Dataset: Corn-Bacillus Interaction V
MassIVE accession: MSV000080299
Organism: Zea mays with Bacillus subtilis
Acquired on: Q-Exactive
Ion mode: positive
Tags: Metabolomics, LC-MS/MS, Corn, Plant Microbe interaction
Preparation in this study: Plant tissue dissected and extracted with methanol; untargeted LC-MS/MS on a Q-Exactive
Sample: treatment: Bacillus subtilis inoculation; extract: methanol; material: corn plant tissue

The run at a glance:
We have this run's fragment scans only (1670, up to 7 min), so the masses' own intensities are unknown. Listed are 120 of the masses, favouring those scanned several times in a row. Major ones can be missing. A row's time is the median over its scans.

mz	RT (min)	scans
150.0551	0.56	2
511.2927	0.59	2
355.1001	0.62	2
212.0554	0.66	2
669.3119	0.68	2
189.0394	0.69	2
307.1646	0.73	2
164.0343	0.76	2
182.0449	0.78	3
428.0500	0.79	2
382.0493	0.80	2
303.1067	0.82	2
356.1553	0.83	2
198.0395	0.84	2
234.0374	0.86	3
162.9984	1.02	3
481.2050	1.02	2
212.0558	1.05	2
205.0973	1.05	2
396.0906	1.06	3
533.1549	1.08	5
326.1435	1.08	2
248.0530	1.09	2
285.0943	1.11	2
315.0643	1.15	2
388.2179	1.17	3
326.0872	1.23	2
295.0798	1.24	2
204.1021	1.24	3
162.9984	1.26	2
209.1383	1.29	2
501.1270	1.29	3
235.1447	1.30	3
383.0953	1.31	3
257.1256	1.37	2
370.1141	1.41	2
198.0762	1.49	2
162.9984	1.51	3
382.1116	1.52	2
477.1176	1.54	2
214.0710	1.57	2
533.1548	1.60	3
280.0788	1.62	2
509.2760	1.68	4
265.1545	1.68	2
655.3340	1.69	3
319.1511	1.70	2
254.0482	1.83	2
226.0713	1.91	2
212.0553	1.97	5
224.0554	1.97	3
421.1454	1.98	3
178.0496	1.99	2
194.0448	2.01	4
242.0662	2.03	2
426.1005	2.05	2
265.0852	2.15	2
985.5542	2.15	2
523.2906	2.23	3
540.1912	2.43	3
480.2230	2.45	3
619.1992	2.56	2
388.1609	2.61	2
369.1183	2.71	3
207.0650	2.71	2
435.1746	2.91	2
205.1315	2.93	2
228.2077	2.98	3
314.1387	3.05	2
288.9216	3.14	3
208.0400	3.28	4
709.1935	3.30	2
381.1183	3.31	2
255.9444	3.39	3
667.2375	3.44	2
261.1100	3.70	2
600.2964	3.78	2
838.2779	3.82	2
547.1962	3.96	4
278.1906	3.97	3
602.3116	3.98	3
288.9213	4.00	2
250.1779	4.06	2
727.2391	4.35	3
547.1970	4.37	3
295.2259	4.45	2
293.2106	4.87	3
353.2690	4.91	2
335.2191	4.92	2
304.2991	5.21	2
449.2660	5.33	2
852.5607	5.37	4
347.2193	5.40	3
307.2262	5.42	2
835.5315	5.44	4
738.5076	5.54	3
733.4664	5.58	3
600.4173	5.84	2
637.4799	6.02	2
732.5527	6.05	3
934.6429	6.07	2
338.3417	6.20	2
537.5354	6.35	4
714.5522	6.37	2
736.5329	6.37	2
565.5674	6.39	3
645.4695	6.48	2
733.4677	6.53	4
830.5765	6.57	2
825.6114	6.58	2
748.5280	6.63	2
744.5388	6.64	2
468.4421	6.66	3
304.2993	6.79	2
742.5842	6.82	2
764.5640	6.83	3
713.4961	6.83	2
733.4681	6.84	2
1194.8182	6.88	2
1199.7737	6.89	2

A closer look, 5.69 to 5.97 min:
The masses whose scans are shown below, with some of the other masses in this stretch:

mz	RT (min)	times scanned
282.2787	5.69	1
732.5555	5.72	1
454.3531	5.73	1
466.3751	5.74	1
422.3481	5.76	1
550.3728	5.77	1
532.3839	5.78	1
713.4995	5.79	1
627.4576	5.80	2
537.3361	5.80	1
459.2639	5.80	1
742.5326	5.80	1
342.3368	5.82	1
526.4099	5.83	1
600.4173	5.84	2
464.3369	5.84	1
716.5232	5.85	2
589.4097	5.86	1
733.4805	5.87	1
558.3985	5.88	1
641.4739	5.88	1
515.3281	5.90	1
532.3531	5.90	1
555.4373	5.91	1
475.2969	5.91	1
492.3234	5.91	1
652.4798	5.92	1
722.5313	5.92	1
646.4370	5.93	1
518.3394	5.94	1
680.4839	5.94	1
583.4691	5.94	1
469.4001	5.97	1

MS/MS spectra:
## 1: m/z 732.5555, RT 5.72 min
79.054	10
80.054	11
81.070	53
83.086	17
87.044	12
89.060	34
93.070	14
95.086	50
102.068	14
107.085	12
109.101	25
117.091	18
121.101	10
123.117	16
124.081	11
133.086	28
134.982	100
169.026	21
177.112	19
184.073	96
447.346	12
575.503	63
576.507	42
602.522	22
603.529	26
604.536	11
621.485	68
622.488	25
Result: PC 32:1, C40H78NO8P, [M+H]+; phosphatidylcholine by its class-specific fragments. Only the total of carbons and double bonds is known.
Fragment ions: 79.054 = C6H7+ | 81.070 = C6H9+ | 83.086 = C6H11+ | 87.044 = C4H7O2+ | 93.070 = C7H9+ | 95.086 = C7H11+ | 107.085 = C8H11+ | 109.101 = C8H13+ | 117.091 = C6H13O2+ | 121.101 = C9H13+ | 123.117 = C9H15+ | 169.026 = C4H10O5P+ | 184.073 = C5H15NO4P+ | 575.503 = C37H67O4+ | 621.485 = C34H70O7P+ loss of C6H9NO

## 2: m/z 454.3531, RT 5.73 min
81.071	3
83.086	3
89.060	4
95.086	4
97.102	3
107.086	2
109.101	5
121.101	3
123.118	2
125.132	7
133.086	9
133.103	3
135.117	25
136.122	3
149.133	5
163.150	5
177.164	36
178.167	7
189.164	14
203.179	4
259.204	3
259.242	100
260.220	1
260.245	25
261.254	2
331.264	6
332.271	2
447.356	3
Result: Likely formula C26H44O5 ([M+NH4]+, ion C26H48NO5+).
Fragment ions: 109.101 = C8H13+ | 125.132 = C9H17+ | 135.117 = C10H15+ | 149.133 = C11H17+ | 177.164 = C13H21+ | 189.164 = C14H21+ | 203.179 = C15H23+ | 259.242 = C19H31+ loss of C7H17NO5
Ranked candidates for C26H44O5 [M+NH4]+: CC(C)C1=CC2CCC3C(C)(C(=O)OCCOCCOCCO)CCCC3(C)C2CC1 (in silico) (0.12) | none of these (0.88)

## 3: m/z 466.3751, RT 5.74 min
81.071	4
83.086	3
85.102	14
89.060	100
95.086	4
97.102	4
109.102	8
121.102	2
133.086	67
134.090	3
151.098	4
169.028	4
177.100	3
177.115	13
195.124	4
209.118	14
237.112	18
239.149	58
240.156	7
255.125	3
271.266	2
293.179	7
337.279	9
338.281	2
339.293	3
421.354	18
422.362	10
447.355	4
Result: Likely formula C24H48O7 ([M+NH4]+, ion C24H52NO7+).
Fragment ions: 85.102 = C6H13+ | 95.086 = C7H11+ | 209.118 = C12H17O3+ | 239.149 = C10H23O6+ | 421.354 = C23H49O6+ loss of CH3NO

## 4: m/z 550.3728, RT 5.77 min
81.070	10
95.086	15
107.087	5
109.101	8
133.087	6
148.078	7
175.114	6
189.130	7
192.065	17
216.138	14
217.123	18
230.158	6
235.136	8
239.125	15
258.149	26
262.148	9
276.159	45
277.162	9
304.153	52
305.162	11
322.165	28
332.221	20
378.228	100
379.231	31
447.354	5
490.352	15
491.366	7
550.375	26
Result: Best ion formula, uncertain: C31H52NO7+. This scan alone may not settle the call.
Fragment ions: 81.070 = C6H9+ | 95.086 = C7H11+ | 107.087 = C8H11+ | 109.101 = C8H13+ | 192.065 = C10H10NO3+ | 216.138 = C14H18NO+ | 217.123 = C14H17O2+ | 258.149 = C16H20NO2+ | 276.159 = C16H22NO3+ | 304.153 = C17H22NO4+ | 305.162 = C17H23NO4+• | 322.165 = C17H24NO5+ | 332.221 = C20H30NO3+ | 378.228 = C21H32NO5+ loss of C10H20O2 | 490.352 = C29H48NO5+ loss of C2H4O2 | 550.375 = C31H52NO7+ precursor

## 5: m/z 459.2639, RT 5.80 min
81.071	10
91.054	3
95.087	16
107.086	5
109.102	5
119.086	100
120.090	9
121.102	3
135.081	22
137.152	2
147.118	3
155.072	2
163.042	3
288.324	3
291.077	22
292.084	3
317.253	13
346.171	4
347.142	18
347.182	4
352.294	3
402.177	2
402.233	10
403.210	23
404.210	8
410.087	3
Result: Low-mass fragments fit 135.081 C9H11O+, 119.086 C9H11+.

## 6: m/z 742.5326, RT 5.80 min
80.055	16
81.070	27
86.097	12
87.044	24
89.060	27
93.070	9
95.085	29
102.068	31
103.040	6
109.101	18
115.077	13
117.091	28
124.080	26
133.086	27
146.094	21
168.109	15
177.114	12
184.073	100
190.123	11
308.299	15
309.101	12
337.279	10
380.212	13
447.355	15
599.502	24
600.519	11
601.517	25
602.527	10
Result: Low-mass fragments fit 133.086 C6H13O3+, 117.091 C6H13O2+, 109.101 C8H13+, 103.040 C4H7O3+, 95.085 C7H11+, 93.070 C7H9+, 89.060 C4H9O2+, 87.044 C4H7O2+, 81.070 C6H9+.

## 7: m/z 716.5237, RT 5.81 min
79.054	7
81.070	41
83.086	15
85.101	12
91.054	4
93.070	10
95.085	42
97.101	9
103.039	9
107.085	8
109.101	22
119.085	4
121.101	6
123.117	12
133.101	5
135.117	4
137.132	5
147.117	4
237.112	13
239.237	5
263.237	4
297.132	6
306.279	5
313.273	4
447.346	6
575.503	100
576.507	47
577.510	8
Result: PE 34:2, C39H74NO8P, [M+H]+; phosphatidylethanolamine by its class-specific fragments. Sum composition; the individual chains are not resolved.
Fragment ions: 79.054 = C6H7+ | 81.070 = C6H9+ | 83.086 = C6H11+ | 85.101 = C6H13+ | 91.054 = C7H7+ | 93.070 = C7H9+ | 95.085 = C7H11+ | 97.101 = C7H13+ | 103.039 = C4H7O3+ | 107.085 = C8H11+ | 109.101 = C8H13+ | 121.101 = C9H13+ | 123.117 = C9H15+ | 133.101 = C10H13+ | 137.132 = C10H17+ | 237.112 = C13H17O4+ | 239.237 = C16H31O+ | 306.279 = C20H36NO+ | 447.346 = C28H47O4+ | 575.503 = C37H67O4+ loss of C2H8NO4P

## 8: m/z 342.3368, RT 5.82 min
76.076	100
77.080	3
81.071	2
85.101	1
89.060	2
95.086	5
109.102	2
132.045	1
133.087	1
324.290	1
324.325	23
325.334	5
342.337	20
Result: [M+H]+ of C21H43NO2; a weak lead is N-(2-hydroxypropyl)octadecanamide, CCCCCCCCCCCCCCCCCC(=O)NCC(C)O or something close to it.
Fragment ions: 76.076 = C3H10NO+ | 95.086 = C7H11+ | 324.325 = C21H42NO+ loss of H2O | 342.337 = C21H44NO2+ precursor

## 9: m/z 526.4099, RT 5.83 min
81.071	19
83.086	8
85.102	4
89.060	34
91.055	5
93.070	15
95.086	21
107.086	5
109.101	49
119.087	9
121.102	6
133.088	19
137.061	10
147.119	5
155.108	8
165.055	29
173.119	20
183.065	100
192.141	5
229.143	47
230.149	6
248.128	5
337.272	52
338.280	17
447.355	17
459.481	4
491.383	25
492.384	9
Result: Best ion formula, uncertain: C30H56NO6+. Likely class: Glycerolipids.
Fragment ions: 81.071 = C6H9+ | 83.086 = C6H11+ | 85.102 = C6H13+ | 91.055 = C7H7+ | 93.070 = C7H9+ | 95.086 = C7H11+ | 107.086 = C8H11+ | 109.101 = C8H13+ | 119.087 = C9H11+ | 121.102 = C9H13+ | 165.055 = C9H9O3+ | 173.119 = C12H15N+• | 183.065 = C9H11O4+ | 229.143 = C12H21O4+ | 248.128 = C14H18NO3+ | 337.272 = C21H37O3+ loss of C9H19NO3

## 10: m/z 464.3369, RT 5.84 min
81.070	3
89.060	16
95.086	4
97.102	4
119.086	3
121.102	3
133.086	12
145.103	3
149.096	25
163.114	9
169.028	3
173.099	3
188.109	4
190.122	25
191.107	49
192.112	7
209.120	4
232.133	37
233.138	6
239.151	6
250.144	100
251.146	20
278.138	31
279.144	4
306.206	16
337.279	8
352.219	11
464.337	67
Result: The ion is C27H46NO5+.
Fragment ions: 95.086 = C7H11+ | 149.096 = C10H13O+ | 190.122 = C12H16NO+ | 191.107 = C12H15O2+ | 232.133 = C14H18NO2+ | 250.144 = C14H20NO3+ | 278.138 = C15H20NO4+ loss of C12H26O | 306.206 = C18H28NO3+ loss of C9H18O2 | 464.337 = C27H46NO5+ precursor

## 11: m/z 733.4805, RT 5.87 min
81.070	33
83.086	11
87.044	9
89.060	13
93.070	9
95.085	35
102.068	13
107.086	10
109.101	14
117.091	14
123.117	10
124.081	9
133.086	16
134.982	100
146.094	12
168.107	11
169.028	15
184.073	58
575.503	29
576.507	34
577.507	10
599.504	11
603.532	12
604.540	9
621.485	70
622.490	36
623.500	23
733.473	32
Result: Low-mass fragments fit 133.086 C6H13O3+, 123.117 C9H15+, 117.091 C6H13O2+, 109.101 C8H13+, 107.086 C8H11+, 95.085 C7H11+, 93.070 C7H9+, 89.060 C4H9O2+, 87.044 C4H7O2+, 83.086 C6H11+, 81.070 C6H9+.

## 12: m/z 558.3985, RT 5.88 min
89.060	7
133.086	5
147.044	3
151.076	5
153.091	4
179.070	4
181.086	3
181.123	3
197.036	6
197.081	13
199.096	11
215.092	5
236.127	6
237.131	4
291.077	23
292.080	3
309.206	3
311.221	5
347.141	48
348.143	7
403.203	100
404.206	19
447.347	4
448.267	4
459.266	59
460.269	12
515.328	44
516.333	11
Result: Best ion formula, uncertain: C30H56NO8+. This scan alone may not settle the call. Some main peaks are unassigned, so the spectrum may be mixed.

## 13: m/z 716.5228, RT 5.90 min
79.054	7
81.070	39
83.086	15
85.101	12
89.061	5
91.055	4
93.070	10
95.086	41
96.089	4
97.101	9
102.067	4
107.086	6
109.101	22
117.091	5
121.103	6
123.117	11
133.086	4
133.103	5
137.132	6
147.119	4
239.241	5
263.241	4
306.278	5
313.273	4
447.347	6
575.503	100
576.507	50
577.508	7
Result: Lipid: PE 34:2 (C39H74NO8P, [M+H]+).
Fragment ions: 79.054 = C6H7+ | 81.070 = C6H9+ | 83.086 = C6H11+ | 85.101 = C6H13+ | 91.055 = C7H7+ | 93.070 = C7H9+ | 95.086 = C7H11+ | 97.101 = C7H13+ | 107.086 = C8H11+ | 109.101 = C8H13+ | 117.091 = C6H13O2+ | 123.117 = C9H15+ | 137.132 = C10H17+ | 306.278 = C20H36NO+ | 313.273 = C19H37O3+ | 447.347 = C28H47O4+ | 575.503 = C37H67O4+ loss of C2H8NO4P

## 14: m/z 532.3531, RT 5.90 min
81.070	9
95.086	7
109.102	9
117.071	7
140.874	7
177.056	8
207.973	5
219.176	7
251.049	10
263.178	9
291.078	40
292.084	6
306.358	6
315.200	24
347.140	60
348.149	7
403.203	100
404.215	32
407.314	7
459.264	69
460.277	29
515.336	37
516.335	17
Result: Low-mass fragments fit 95.086 C7H11+, 81.070 C6H9+.

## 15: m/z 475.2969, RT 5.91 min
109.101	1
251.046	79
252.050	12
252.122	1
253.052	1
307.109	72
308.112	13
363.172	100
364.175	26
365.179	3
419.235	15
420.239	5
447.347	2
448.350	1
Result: Likely formula C28H43O4P ([M+H]+, ion C28H44O4P+).
Fragment ions: 251.046 = C12H12O4P+ | 307.109 = C16H20O4P+ loss of C12H24 | 363.172 = C20H28O4P+ loss of C8H16 | 419.235 = C24H36O4P+ loss of C4H8

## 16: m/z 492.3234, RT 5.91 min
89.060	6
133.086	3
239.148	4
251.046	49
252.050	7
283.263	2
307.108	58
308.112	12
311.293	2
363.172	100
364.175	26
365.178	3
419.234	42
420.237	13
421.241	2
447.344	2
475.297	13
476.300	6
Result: Appears at about the same time as scan 15, and together they fit one molecule, C28H43O4P, as [M+H]+ there and [M+NH4]+ here. Tentatively bis(2,4-ditert-butylphenyl) hydrogen phosphate, CC(C)(C)c1ccc(OP(=O)(O)Oc2ccc(C(C)(C)C)cc2C(C)(C)C)c(C(C)(C)C)c1 (C28H43O4P, [M+NH4]+).
Fragment ions: 251.046 = C12H12O4P+ | 307.108 = C16H20O4P+ loss of C12H27N | 363.172 = C20H28O4P+ loss of C8H19N | 419.234 = C24H36O4P+ loss of C4H11N | 475.297 = C28H44O4P+ loss of NH3
Ranked candidates for C28H43O4P [M+NH4]+: bis(2,4-ditert-butylphenyl) hydrogen phosphate, CC(C)(C)c1ccc(OP(=O)(O)Oc2ccc(C(C)(C)C)cc2C(C)(C)C)c(C(C)(C)C)c1 (0.63) | bis(2,6-ditert-butylphenyl) hydrogen phosphate, CC(C)(C)c1cccc(C(C)(C)C)c1OP(=O)(O)Oc1c(C(C)(C)C)cccc1C(C)(C)C (0.04) | bis(3,5-ditert-butylphenyl) hydrogen phosphate, CC(C)(C)c1cc(OP(=O)(O)Oc2cc(C(C)(C)C)cc(C(C)(C)C)c2)cc(C(C)(C)C)c1 (0.03) | none of these (0.30)

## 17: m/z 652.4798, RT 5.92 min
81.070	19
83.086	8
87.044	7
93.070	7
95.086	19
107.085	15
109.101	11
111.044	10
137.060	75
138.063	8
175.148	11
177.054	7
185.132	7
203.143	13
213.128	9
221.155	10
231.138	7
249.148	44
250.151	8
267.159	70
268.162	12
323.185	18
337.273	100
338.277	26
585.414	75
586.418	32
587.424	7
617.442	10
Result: Likely formula C37H62O8 ([M+NH4]+, ion C37H66NO8+).
Fragment ions: 81.070 = C6H9+ | 83.086 = C6H11+ | 87.044 = C4H7O2+ | 93.070 = C7H9+ | 95.086 = C7H11+ | 107.085 = C8H11+ | 109.101 = C8H13+ | 111.044 = C6H7O2+ | 137.060 = C8H9O2+ | 175.148 = C13H19+ | 177.054 = C10H9O3+ | 185.132 = C14H17+ | 203.143 = C14H19O+ | 213.128 = C15H17O+ | 221.155 = C14H21O2+ | 231.138 = C15H19O2+ | 249.148 = C15H21O3+ | 267.159 = C15H23O4+ | 323.185 = C18H27O5+ | 337.273 = C21H37O3+ | 585.414 = C36H57O6+ | 617.442 = C37H61O7+ loss of H2O + NH3

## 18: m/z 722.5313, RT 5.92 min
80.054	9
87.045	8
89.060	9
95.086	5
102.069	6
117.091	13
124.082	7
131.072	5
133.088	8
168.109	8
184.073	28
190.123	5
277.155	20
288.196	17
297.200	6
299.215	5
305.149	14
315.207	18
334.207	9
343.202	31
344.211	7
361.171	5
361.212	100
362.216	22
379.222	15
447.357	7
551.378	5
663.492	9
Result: Low-mass fragments fit 117.091 C6H13O2+, 89.060 C4H9O2+. Ranked ion formulas (unconfirmed): C40H72N3O8+, score 0.27.

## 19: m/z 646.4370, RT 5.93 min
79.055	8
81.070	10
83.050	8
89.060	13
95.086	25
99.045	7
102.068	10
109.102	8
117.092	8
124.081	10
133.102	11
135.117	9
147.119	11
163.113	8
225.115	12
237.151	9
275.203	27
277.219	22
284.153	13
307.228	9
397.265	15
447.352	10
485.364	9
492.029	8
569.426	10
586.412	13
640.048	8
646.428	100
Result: Low-mass fragments fit 135.117 C10H15+, 117.092 C6H13O2+, 109.102 C8H13+, 89.060 C4H9O2+, 81.070 C6H9+.

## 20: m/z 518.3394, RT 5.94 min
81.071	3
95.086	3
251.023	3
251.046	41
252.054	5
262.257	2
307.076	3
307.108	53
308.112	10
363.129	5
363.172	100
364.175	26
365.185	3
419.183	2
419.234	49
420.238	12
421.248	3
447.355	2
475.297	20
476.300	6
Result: Best ion formula, uncertain: C30H49NO4P+.
Fragment ions: 251.046 = C12H12O4P+ | 307.108 = C16H20O4P+ | 363.172 = C20H28O4P+ loss of C10H21N | 419.234 = C24H36O4P+ loss of C6H13N | 475.297 = C28H44O4P+ loss of C2H5N

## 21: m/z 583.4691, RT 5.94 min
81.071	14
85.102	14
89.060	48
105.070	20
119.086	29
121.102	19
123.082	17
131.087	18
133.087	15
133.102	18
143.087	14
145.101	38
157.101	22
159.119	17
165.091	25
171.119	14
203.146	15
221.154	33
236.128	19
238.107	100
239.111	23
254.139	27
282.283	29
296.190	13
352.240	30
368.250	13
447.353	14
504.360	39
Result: Low-mass fragments fit 165.091 C10H13O2+, 157.101 C12H13+, 145.101 C11H13+, 119.086 C9H11+, 105.070 C8H9+, 89.060 C4H9O2+.

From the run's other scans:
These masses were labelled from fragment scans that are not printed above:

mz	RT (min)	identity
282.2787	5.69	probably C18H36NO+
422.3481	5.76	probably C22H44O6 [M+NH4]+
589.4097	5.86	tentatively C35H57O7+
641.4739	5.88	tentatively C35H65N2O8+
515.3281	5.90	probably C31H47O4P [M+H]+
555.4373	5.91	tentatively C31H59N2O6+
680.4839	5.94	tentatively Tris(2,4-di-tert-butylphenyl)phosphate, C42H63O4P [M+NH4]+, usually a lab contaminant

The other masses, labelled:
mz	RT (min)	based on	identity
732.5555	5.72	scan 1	PC 32:1, C40H78NO8P [M+H]+
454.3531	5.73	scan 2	probably C26H44O5 [M+NH4]+
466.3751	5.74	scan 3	probably C24H48O7 [M+NH4]+
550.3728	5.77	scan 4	tentatively C31H52NO7+
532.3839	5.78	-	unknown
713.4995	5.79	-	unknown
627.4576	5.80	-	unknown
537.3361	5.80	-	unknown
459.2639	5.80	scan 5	unknown
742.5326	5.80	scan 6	unknown
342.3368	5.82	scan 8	tentatively N-(2-hydroxypropyl)octadecanamide or an isomer, C21H43NO2 [M+H]+
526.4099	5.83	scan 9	tentatively C30H56NO6+
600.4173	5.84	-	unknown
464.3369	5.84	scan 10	C27H46NO5+
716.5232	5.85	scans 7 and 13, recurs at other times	PE 34:2, C39H74NO8P [M+H]+ (perhaps background, or a peak's tail)
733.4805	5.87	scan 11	unknown
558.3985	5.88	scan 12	tentatively C30H56NO8+ (the spectrum may be mixed)
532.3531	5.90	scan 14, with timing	probably [M+NH4]+ of the molecule that gives 515.3281 (C31H47O4P)
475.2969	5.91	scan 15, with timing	probably [M+H]+ of the molecule that gives 492.3234 (C28H43O4P), usually a lab contaminant
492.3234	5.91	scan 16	tentatively bis(2,4-ditert-butylphenyl) hydrogen phosphate, C28H43O4P [M+NH4]+, usually a lab contaminant
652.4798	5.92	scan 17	probably C37H62O8 [M+NH4]+
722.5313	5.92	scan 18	unknown
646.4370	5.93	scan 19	unknown
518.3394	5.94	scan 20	tentatively C30H49NO4P+
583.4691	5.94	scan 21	unknown
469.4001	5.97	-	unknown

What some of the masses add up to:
- At 5.90 min, 2 masses probably come from one molecule, C31H47O4P: 515.3281 [M+H]+ and 532.3531 [M+NH4]+.
- At 5.91 min, 2 masses probably come from one molecule, tentatively bis(2,4-ditert-butylphenyl) hydrogen phosphate (C28H43O4P), usually a lab contaminant: 492.3234 [M+NH4]+ and 475.2969 [M+H]+.